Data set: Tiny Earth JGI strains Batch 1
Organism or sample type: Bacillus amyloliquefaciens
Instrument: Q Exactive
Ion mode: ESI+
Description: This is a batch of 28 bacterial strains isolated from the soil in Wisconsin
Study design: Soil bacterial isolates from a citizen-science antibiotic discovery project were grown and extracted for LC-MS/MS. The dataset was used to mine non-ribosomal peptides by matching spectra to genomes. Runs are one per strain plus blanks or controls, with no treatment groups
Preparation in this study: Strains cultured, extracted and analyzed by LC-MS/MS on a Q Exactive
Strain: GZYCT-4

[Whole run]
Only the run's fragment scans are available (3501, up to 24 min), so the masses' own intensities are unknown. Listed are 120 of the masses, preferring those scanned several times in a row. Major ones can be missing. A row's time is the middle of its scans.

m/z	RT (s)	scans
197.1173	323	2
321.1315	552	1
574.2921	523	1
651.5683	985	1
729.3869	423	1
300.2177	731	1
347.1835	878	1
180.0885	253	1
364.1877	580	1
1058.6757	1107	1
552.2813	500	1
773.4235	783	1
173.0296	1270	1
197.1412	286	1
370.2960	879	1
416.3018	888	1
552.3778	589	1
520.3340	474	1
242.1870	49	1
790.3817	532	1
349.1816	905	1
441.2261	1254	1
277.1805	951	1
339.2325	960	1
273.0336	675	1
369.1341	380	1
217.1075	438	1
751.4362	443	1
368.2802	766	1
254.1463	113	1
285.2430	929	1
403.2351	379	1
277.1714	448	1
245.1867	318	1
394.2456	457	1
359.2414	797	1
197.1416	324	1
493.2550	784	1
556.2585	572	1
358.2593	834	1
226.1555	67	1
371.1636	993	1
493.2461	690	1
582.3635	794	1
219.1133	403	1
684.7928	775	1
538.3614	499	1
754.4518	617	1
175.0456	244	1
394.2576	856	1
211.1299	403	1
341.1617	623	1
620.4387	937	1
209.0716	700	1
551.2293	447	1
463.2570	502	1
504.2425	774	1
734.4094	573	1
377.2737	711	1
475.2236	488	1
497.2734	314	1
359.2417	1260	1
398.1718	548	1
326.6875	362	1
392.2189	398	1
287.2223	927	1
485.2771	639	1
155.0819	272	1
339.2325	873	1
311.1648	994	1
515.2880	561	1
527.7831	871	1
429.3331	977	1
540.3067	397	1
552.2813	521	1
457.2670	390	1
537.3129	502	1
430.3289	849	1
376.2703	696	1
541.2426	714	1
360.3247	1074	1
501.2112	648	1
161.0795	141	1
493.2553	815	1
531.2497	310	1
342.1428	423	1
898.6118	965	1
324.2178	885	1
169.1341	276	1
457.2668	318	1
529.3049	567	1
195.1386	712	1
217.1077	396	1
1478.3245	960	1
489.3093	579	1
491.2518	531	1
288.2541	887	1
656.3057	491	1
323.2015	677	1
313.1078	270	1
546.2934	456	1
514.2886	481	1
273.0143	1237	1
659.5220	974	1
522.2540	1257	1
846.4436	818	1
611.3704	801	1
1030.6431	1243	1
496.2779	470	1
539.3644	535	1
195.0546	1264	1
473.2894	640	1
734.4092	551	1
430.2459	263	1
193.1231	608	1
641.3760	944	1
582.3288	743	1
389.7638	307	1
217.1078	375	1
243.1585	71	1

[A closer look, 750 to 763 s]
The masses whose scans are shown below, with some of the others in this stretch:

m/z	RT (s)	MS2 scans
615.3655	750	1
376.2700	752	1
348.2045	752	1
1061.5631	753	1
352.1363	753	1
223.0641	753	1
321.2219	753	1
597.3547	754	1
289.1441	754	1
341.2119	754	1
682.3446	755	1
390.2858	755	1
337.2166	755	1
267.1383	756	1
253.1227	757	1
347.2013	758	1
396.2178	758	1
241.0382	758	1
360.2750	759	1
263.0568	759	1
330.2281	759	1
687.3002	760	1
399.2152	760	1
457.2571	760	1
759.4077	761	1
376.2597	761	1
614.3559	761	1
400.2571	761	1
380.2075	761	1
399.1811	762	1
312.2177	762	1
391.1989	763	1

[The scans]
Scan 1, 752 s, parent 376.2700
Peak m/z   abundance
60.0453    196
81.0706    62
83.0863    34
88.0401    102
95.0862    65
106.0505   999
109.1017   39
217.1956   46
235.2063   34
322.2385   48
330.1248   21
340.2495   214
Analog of 3-hydroxyhexadecanoyl serine (CCCCCCCCCCCCCC(O)CC(=O)NC(CO)C(=O)O); mass difference +15.9949, +O. Ion C19H38NO6+, neutral C19H37NO6. Reads as an extra oxygen (hydroxylated or oxidized form). The scaffold is a hypothesis.
Fragment ions: 60.0453 C2H6NO+; 81.0706 C6H9+; 83.0863 C6H11+; 88.0401 C3H6NO2+; 95.0862 C7H11+; 106.0505 C3H8NO3+; 109.1017 C8H13+; 235.2063 C16H27O+; 340.2495 C19H34NO4+ (2 H2O lost)

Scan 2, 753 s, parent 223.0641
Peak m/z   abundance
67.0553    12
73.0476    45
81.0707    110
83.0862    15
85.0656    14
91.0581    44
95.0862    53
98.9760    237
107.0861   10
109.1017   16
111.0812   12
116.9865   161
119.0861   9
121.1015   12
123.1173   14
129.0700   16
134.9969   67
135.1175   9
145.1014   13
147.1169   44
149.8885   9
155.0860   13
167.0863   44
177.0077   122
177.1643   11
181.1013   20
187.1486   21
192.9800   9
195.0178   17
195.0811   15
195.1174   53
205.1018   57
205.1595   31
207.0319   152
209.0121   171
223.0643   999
Small ions: 129.0700 C10H9+, 111.0812 C7H11O+, 95.0862 C7H11+, 85.0656 C5H9O+, 83.0862 C6H11+, 81.0707 C6H9+.

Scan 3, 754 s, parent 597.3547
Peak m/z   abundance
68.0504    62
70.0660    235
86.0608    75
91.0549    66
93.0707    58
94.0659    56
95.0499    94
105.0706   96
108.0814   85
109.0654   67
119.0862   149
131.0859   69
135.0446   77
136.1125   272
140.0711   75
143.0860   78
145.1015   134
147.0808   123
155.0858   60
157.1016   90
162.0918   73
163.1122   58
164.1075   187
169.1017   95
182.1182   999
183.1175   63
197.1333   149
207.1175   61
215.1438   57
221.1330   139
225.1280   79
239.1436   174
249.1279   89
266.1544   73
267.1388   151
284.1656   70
Best ion formula, uncertain: C34H49N2O7+. Confidence 0.63.
Fragment ions: 68.0504 C4H6N+; 70.0660 C4H8N+; 86.0608 C4H8NO+; 91.0549 C7H7+; 93.0707 C7H9+; 94.0659 C6H8N+; 95.0499 C6H7O+; 105.0706 C8H9+; 108.0814 C7H10N+; 109.0654 C7H9O+; 119.0862 C9H11+; 131.0859 C10H11+; 135.0446 C8H7O2+; 136.1125 C9H14N+; 140.0711 C7H10NO2+; 143.0860 C11H11+; 145.1015 C11H13+; 147.0808 C10H11O+; 155.0858 C12H11+; 157.1016 C12H13+; 162.0918 C10H12NO+; 163.1122 C11H15O+; 164.1075 C10H14NO+; 169.1017 C13H13+; 182.1182 C10H16NO2+; 183.1175 C14H15+; 197.1333 C15H17+; 207.1175 C16H15+; 215.1438 C15H19O+; 221.1330 C17H17+; 225.1280 C16H17O+; 239.1436 C17H19O+; 249.1279 C18H17O+; 266.1544 C18H20NO+; 267.1388 C18H19O2+; 284.1656 C18H22NO2+

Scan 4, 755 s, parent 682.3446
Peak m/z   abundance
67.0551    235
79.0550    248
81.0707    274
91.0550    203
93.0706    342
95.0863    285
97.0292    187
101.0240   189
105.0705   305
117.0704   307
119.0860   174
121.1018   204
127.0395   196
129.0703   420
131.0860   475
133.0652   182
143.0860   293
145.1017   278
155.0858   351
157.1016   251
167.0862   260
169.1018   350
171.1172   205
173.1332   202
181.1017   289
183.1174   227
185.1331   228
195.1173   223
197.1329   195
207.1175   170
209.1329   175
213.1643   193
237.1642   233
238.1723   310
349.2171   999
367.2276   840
Likely formula C34H48O13 ([M+NH4]+, ion C34H52NO13+). Confidence 0.97.
Fragment ions: 67.0551 C5H7+; 79.0550 C6H7+; 81.0707 C6H9+; 91.0550 C7H7+; 93.0706 C7H9+; 95.0863 C7H11+; 97.0292 C5H5O2+; 101.0240 C4H5O3+; 105.0705 C8H9+; 117.0704 C9H9+; 119.0860 C9H11+; 121.1018 C9H13+; 127.0395 C6H7O3+; 129.0703 C10H9+; 131.0860 C10H11+; 133.0652 C9H9O+; 143.0860 C11H11+; 145.1017 C11H13+; 155.0858 C12H11+; 157.1016 C12H13+; 167.0862 C13H11+; 169.1018 C13H13+; 171.1172 C13H15+; 173.1332 C13H17+; 181.1017 C14H13+; 183.1174 C14H15+; 185.1331 C14H17+; 195.1173 C15H15+; 197.1329 C15H17+; 207.1175 C16H15+; 209.1329 C16H17+; 213.1643 C16H21+; 237.1642 C18H21+; 238.1723 C18H22+•; 349.2171 C24H29O2+; 367.2276 C24H31O3+
Candidates for C34H48O13 [M+NH4]+, with the chance of each: 0.16 Macrolactin W, CC1CCCC=CC=CC(O)CC(O)CC=CC=CC(OC(=O)CCC(=O)OC2OC(CO)C(O)C(O)C2O)CC=CC=CC(=O)O1; 0.14 CC1CCCC=CC=CC(O)CC(O)CC=CC=CC(OC2OC(COC(=O)CCC(=O)O)C(O)C(O)C2O)CC=CC=CC(=O)O1; 0.70 none of these

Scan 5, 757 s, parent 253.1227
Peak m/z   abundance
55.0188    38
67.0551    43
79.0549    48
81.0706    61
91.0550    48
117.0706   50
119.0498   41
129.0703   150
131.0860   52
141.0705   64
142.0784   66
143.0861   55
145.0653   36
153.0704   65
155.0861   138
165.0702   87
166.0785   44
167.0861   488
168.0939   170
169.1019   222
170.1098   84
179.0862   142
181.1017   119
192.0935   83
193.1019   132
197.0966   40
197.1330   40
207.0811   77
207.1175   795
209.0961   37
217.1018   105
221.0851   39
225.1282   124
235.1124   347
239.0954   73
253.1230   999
The ion is C17H17O2+. Confidence 0.99.
Fragment ions: 55.0188 C3H3O+ (C14H14O lost); 67.0551 C5H7+ (C12H10O2 lost); 79.0549 C6H7+ (C11H10O2 lost); 81.0706 C6H9+ (C11H8O2 lost); 91.0550 C7H7+ (C10H10O2 lost); 117.0706 C9H9+ (C8H8O2 lost); 119.0498 C8H7O+ (C9H10O lost); 129.0703 C10H9+ (C7H8O2 lost); 131.0860 C10H11+ (C7H6O2 lost); 141.0705 C11H9+ (C6H8O2 lost); 143.0861 C11H11+ (C6H6O2 lost); 145.0653 C10H9O+ (C7H8O lost); 153.0704 C12H9+ (C5H8O2 lost); 155.0861 C12H11+ (C5H6O2 lost); 165.0702 C13H9+ (C4H8O2 lost); 167.0861 C13H11+ (C4H6O2 lost); 168.0939 C13H12+•; 169.1019 C13H13+ (C4H4O2 lost); 170.1098 C13H14+•; 179.0862 C14H11+ (C3H6O2 lost); 181.1017 C14H13+ (C3H4O2 lost); 192.0935 C15H12+•; 193.1019 C15H13+ (C2H4O2 lost); 197.0966 C14H13O+ (C3H4O lost); 197.1330 C15H17+ (C2O2 lost); 207.0811 C15H11O+ (C2H6O lost); 207.1175 C16H15+ (CH2O2 lost); 209.0961 C15H13O+ (C2H4O lost); 217.1018 C17H13+ (2 H2O lost); 225.1282 C16H17O+ (CO lost); 235.1124 C17H15O+ (H2O lost); 253.1230 C17H17O2+ precursor

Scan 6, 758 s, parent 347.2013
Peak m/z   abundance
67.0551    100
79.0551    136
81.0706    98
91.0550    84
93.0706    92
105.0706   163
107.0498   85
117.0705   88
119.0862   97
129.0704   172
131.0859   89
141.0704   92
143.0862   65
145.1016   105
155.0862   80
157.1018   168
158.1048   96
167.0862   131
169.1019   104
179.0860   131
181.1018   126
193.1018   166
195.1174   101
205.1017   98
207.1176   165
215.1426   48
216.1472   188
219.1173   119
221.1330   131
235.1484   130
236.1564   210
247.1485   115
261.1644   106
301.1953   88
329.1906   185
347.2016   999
The ion is C24H27O2+. Confidence 0.98.
Fragment ions: 67.0551 C5H7+; 79.0551 C6H7+; 81.0706 C6H9+; 91.0550 C7H7+; 93.0706 C7H9+; 105.0706 C8H9+; 107.0498 C7H7O+; 117.0705 C9H9+; 119.0862 C9H11+; 129.0704 C10H9+; 131.0859 C10H11+; 141.0704 C11H9+; 143.0862 C11H11+; 145.1016 C11H13+; 155.0862 C12H11+ (C12H16O2 lost); 157.1018 C12H13+ (C12H14O2 lost); 167.0862 C13H11+ (C11H16O2 lost); 169.1019 C13H13+ (C11H14O2 lost); 179.0860 C14H11+ (C10H16O2 lost); 181.1018 C14H13+ (C10H14O2 lost); 193.1018 C15H13+ (C9H14O2 lost); 195.1174 C15H15+ (C9H12O2 lost); 205.1017 C16H13+ (C8H14O2 lost); 207.1176 C16H15+ (C8H12O2 lost); 219.1173 C17H15+ (C7H12O2 lost); 221.1330 C17H17+ (C7H10O2 lost); 235.1484 C18H19+ (C6H8O2 lost); 236.1564 C18H20+•; 247.1485 C19H19+ (C5H8O2 lost); 261.1644 C20H21+ (C4H6O2 lost); 301.1953 C23H25+ (CH2O2 lost); 329.1906 C24H25O+ (H2O lost); 347.2016 C24H27O2+ precursor

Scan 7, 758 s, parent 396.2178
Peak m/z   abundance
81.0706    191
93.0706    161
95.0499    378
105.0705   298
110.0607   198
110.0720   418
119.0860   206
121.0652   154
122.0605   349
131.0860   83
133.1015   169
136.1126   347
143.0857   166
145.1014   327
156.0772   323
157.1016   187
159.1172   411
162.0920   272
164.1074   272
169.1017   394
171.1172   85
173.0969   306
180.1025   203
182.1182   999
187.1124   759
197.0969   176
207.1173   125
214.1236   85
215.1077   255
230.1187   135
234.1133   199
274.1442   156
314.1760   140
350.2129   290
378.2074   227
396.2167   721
The ion is C24H30NO4+. Confidence 0.99.
Fragment ions: 81.0706 C6H9+; 93.0706 C7H9+; 95.0499 C6H7O+; 105.0705 C8H9+; 110.0607 C6H8NO+; 119.0860 C9H11+; 121.0652 C8H9O+; 122.0605 C7H8NO+; 131.0860 C10H11+; 133.1015 C10H13+; 136.1126 C9H14N+; 143.0857 C11H11+; 145.1014 C11H13+; 157.1016 C12H13+; 159.1172 C12H15+; 162.0920 C10H12NO+; 164.1074 C10H14NO+; 169.1017 C13H13+; 171.1172 C13H15+; 173.0969 C12H13O+; 180.1025 C10H14NO2+; 182.1182 C10H16NO2+; 187.1124 C13H15O+; 197.0969 C14H13O+ (C10H17NO3 lost); 207.1173 C16H15+ (C8H15NO4 lost); 214.1236 C14H16NO+ (C10H14O3 lost); 215.1077 C14H15O2+ (C10H15NO2 lost); 230.1187 C14H16NO2+ (C10H14O2 lost); 234.1133 C13H16NO3+ (C11H14O lost); 274.1442 C16H20NO3+ (C8H10O lost); 314.1760 C19H24NO3+ (C5H6O lost); 350.2129 C23H28NO2+ (CH2O2 lost); 378.2074 C24H28NO3+ (H2O lost); 396.2167 C24H30NO4+ precursor

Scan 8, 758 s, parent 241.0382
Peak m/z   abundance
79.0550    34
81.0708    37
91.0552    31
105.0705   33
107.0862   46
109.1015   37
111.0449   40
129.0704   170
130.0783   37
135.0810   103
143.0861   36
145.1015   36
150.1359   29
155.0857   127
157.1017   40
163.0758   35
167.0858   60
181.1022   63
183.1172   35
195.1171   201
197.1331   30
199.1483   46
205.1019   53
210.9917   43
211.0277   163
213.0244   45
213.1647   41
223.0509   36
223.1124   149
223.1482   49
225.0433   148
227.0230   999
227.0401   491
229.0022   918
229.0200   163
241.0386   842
Mass differences fit CH2O to 211.0277.

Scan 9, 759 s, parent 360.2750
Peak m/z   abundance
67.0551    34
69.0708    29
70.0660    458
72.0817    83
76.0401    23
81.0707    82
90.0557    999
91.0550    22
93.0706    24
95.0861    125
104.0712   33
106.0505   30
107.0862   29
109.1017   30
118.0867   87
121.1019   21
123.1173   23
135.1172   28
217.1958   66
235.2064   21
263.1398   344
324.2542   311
Mass differences fit 2 H2O to 324.2542. Small ions: 118.0867 C5H12NO2+, 95.0861 C7H11+, 90.0557 C3H8NO2+, 81.0707 C6H9+.

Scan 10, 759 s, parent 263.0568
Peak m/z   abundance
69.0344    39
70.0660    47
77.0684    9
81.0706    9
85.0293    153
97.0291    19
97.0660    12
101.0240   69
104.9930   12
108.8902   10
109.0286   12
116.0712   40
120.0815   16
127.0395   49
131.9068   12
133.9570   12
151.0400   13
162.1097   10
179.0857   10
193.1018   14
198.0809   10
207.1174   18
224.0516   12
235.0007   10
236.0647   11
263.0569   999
Small ions: 127.0395 C6H7O3+, 120.0815 C8H10N+, 109.0286 C6H5O2+, 101.0240 C4H5O3+, 97.0291 C5H5O2+, 81.0706 C6H9+.

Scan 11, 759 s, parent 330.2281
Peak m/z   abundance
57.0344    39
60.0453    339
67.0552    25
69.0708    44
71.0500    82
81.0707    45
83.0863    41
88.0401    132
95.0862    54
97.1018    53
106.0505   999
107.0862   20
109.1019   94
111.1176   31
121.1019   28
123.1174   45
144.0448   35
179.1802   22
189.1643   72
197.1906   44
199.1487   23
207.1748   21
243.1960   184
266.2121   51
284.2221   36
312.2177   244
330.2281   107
Likely formula C17H31NO5 ([M+H]+, ion C17H32NO5+). Confidence 0.99.
Fragment ions: 60.0453 C2H6NO+; 69.0708 C5H9+; 71.0500 C4H7O+; 81.0707 C6H9+; 83.0863 C6H11+; 88.0401 C3H6NO2+; 95.0862 C7H11+; 97.1018 C7H13+; 106.0505 C3H8NO3+; 109.1019 C8H13+; 123.1174 C9H15+; 189.1643 C14H21+; 197.1906 C13H25O+ (C4H7NO4 lost); 243.1960 C14H27O3+ (C3H5NO2 lost); 266.2121 C16H28NO2+ (CH2O2 + H2O lost); 312.2177 C17H30NO4+ (H2O lost); 330.2281 C17H32NO5+ precursor

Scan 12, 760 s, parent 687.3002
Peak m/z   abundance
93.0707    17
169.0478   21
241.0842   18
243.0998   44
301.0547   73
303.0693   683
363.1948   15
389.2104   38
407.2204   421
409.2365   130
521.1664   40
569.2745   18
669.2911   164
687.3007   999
Elutes with scan 4, and together they fit one molecule, C34H48O13, as [M+NH4]+ there and [M+Na]+ here. [M+Na]+ of C34H48O13; a weak lead is CC1CCCC=CC=CC(O)CC(O)CC=CC=CC(OC2OC(COC(=O)CCC(=O)O)C(O)C(O)C2O)CC=CC=CC(=O)O1 or something close to it. Confidence 0.52.
Fragment ions: 243.0998 C13H16NaO3+; 301.0547 C10H14NaO9+; 303.0693 C10H16NaO9+; 389.2104 C24H30NaO3+; 407.2204 C24H32NaO4+; 409.2365 C24H34NaO4+; 669.2911 C34H46NaO12+ (H2O lost); 687.3007 C34H48NaO13+ precursor
Candidates for C34H48O13 [M+Na]+, with the chance of each: 0.14 CC1CCCC=CC=CC(O)CC(O)CC=CC=CC(OC2OC(COC(=O)CCC(=O)O)C(O)C(O)C2O)CC=CC=CC(=O)O1; 0.10 Macrolactin W, CC1CCCC=CC=CC(O)CC(O)CC=CC=CC(OC(=O)CCC(=O)OC2OC(CO)C(O)C(O)C2O)CC=CC=CC(=O)O1; 0.76 none of these

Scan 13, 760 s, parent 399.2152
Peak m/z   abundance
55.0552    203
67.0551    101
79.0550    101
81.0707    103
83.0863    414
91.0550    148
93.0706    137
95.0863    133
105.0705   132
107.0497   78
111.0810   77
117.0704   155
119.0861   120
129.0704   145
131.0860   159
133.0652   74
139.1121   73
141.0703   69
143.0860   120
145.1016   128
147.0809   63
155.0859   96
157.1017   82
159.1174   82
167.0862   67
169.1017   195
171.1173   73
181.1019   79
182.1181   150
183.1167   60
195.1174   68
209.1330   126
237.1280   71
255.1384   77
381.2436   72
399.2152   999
Likely formula C22H32O5 ([M+Na]+, ion C22H32NaO5+). Confidence 0.78.
Fragment ions: 55.0552 C4H7+; 67.0551 C5H7+; 79.0550 C6H7+; 81.0707 C6H9+; 83.0863 C6H11+; 91.0550 C7H7+; 93.0706 C7H9+; 95.0863 C7H11+; 105.0705 C8H9+; 107.0497 C7H7O+; 111.0810 C7H11O+; 117.0704 C9H9+; 119.0861 C9H11+; 129.0704 C10H9+; 131.0860 C10H11+; 133.0652 C9H9O+; 139.1121 C9H15O+; 141.0703 C11H9+; 143.0860 C11H11+; 145.1016 C11H13+; 147.0809 C10H11O+; 155.0859 C12H11+; 157.1017 C12H13+; 159.1174 C12H15+; 167.0862 C13H11+; 169.1017 C13H13+; 171.1173 C13H15+; 181.1019 C14H13+; 183.1167 C14H15+; 195.1174 C15H15+; 209.1330 C16H17+; 255.1384 C17H19O2+; 399.2152 C22H32NaO5+ precursor

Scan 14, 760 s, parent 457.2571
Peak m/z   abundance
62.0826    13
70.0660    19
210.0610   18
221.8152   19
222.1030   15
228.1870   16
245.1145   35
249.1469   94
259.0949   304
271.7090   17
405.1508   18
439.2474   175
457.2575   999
Best ion formula, uncertain: C25H38NaO6+. Confidence 0.73.
Fragment ions: 249.1469 C13H22NaO3+; 259.0949 C13H16NaO4+ (C12H22O2 lost); 439.2474 C25H36NaO5+ (H2O lost); 457.2575 C25H38NaO6+ precursor
Candidates for C25H38O6 [M+Na]+, with the chance of each: 0.09 CCC1C=CC(=O)OC1C=CC(O)(CCO)C(O)CC(O)C=CC=CC1CCCCC1; 0.03 CCC1CCC(O)CCC=CC(O)CC(O)CC=CC=CC(O)CC=CC=CC(=O)O1 (in silico); 0.88 none of these

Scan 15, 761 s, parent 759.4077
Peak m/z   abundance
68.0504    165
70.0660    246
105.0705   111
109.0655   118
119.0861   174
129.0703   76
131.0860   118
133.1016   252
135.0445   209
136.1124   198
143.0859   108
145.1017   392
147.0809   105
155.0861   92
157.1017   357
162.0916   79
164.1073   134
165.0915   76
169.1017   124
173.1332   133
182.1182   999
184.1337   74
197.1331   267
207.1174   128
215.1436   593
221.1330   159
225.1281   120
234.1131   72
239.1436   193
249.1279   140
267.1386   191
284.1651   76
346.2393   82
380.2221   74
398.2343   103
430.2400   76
Tentative formulas, best first: C40H59N2O12+, score 0.14. Small ions: 173.1332 C13H17+, 169.1017 C13H13+, 164.1073 C10H14NO+, 162.0916 C10H12NO+, 157.1017 C12H13+, 155.0861 C12H11+, 145.1017 C11H13+, 143.0859 C11H11+, 136.1124 C9H14N+, 133.1016 C10H13+, 131.0860 C10H11+, 129.0703 C10H9+, 119.0861 C9H11+, 109.0655 C7H9O+, 105.0705 C8H9+.

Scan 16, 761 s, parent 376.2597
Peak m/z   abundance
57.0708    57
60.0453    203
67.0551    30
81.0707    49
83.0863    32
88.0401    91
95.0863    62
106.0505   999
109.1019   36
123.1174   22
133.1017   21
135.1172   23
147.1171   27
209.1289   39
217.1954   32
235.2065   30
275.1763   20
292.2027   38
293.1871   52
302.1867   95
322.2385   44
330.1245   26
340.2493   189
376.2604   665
[M+H]+ of C21H33N3O3; best candidate, uncertain: CC(C)(C)C(=O)Nc1cc(NC(=O)C(C)(C)C)cc(NC(=O)C(C)(C)C)c1. A better scan would help confirm this. Confidence 0.57.
Fragment ions: 57.0708 C4H9+; 60.0453 C2H6NO+; 81.0707 C6H9+; 88.0401 C3H6NO2+; 95.0863 C7H11+; 106.0505 C3H8NO3+; 293.1871 C16H25N2O3+ (C5H9N lost); 302.1867 C17H24N3O2+ (C4H10O lost); 322.2385 C19H32NO3+ (C2H2N2 lost); 376.2604 C21H34N3O3+ precursor
Candidates for C21H33N3O3 [M+H]+, with the chance of each: 0.57 CC(C)(C)C(=O)Nc1cc(NC(=O)C(C)(C)C)cc(NC(=O)C(C)(C)C)c1; 0.43 none of these

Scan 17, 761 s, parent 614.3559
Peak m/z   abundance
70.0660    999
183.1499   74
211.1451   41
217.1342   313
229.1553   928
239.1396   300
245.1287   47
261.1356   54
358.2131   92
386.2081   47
Likely formula C32H47N5O7 ([M+H]+, ion C32H48N5O7+). Confidence 0.91.
Fragment ions: 70.0660 C4H8N+; 183.1499 C10H19N2O+; 211.1451 C11H19N2O2+; 217.1342 C13H17N2O+; 229.1553 C11H21N2O3+; 239.1396 C12H19N2O3+; 245.1287 C14H17N2O2+; 261.1356 C13H17N4O2+; 358.2131 C20H28N3O3+; 386.2081 C21H28N3O4+

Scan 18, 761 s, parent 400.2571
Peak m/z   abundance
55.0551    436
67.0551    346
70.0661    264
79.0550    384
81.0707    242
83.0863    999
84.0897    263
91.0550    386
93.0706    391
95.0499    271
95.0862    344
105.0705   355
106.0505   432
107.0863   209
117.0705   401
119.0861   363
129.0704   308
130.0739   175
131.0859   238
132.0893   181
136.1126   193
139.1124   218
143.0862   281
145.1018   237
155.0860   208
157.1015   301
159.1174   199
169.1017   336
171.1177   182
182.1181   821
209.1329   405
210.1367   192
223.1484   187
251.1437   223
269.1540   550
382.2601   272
Small ions: 171.1177 C13H15+, 169.1017 C13H13+, 159.1174 C12H15+, 157.1015 C12H13+, 155.0860 C12H11+, 145.1018 C11H13+, 143.0862 C11H11+, 139.1124 C9H15O+, 136.1126 C9H14N+, 131.0859 C10H11+, 129.0704 C10H9+, 119.0861 C9H11+, 117.0705 C9H9+, 107.0863 C8H11+, 106.0505 C3H8NO3+, 105.0705 C8H9+, 95.0862 C7H11+, 95.0499 C6H7O+, 93.0706 C7H9+, 91.0550 C7H7+, 83.0863 C6H11+, 79.0550 C6H7+. Commonly read as 91.0550 (benzyl or tropylium), though other structures fit.

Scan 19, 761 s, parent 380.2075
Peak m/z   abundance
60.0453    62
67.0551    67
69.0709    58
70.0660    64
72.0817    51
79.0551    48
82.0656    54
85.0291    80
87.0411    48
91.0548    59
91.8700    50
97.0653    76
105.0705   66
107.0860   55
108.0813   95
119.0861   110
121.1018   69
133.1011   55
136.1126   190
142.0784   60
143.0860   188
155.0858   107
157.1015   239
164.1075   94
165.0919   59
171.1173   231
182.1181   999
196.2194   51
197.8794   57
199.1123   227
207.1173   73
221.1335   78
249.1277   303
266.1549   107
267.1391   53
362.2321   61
The ion is C20H30NO6+. Confidence 0.95.
Fragment ions: 60.0453 C2H6NO+; 67.0551 C5H7+; 69.0709 C5H9+; 70.0660 C4H8N+; 72.0817 C4H10N+; 79.0551 C6H7+; 82.0656 C5H8N+; 85.0291 C4H5O2+; 91.0548 C7H7+; 97.0653 C6H9O+; 105.0705 C8H9+; 107.0860 C8H11+; 108.0813 C7H10N+; 119.0861 C9H11+; 121.1018 C9H13+; 133.1011 C10H13+; 136.1126 C9H14N+; 143.0860 C11H11+; 155.0858 C12H11+; 157.1015 C12H13+; 164.1075 C10H14NO+; 165.0919 C10H13O2+; 171.1173 C13H15+; 182.1181 C10H16NO2+ (C10H14O4 lost); 199.1123 C14H15O+ (C6H15NO5 lost); 207.1173 C16H15+; 221.1335 C17H17+; 249.1277 C18H17O+; 266.1549 C18H20NO+; 267.1391 C18H19O2+

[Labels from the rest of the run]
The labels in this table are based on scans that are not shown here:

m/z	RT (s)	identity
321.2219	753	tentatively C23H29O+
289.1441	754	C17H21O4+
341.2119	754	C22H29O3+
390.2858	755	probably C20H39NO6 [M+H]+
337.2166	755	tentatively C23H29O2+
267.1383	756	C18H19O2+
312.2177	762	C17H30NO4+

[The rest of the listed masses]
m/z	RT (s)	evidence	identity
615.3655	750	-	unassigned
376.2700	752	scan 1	C19H38NO6+
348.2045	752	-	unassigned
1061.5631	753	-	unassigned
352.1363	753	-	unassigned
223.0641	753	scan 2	unassigned
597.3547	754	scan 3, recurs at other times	tentatively C34H49N2O7+ (perhaps background, or a peak's tail)
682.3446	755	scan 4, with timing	probably [M+NH4]+ of the molecule that gives 687.3002 (C34H48O13)
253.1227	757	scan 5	C17H17O2+
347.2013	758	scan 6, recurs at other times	C24H27O2+ (perhaps background, or a peak's tail)
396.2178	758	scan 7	C24H30NO4+
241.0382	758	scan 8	unassigned
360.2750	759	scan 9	unassigned
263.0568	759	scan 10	unassigned
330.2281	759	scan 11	probably C17H31NO5 [M+H]+
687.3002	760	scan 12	tentatively CC1CCCC=CC=CC(O)CC(O)CC=CC=CC(OC2OC(COC(=O)CCC(=O)O)C(O)C(O)C2O)CC=CC=CC(=O)O1 or an isomer, C34H48O13 [M+Na]+
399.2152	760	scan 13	probably C22H32O5 [M+Na]+
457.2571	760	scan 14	tentatively C25H38NaO6+
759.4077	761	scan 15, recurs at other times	unassigned (perhaps background, or a peak's tail)
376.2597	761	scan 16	tentatively CC(C)(C)C(=O)Nc1cc(NC(=O)C(C)(C)C)cc(NC(=O)C(C)(C)C)c1, C21H33N3O3 [M+H]+, usually a lab contaminant
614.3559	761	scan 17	probably C32H47N5O7 [M+H]+
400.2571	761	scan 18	unassigned
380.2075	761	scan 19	C20H30NO6+
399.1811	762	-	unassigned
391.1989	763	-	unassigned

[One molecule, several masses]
- At 760 s, 2 masses probably come from one molecule, tentatively CC1CCCC=CC=CC(O)CC(O)CC=CC=CC(OC2OC(COC(=O)CCC(=O)O)C(O)C(O)C2O)CC=CC=CC(=O)O1 or an isomer (C34H48O13): 687.3002 [M+Na]+ and 682.3446 [M+NH4]+.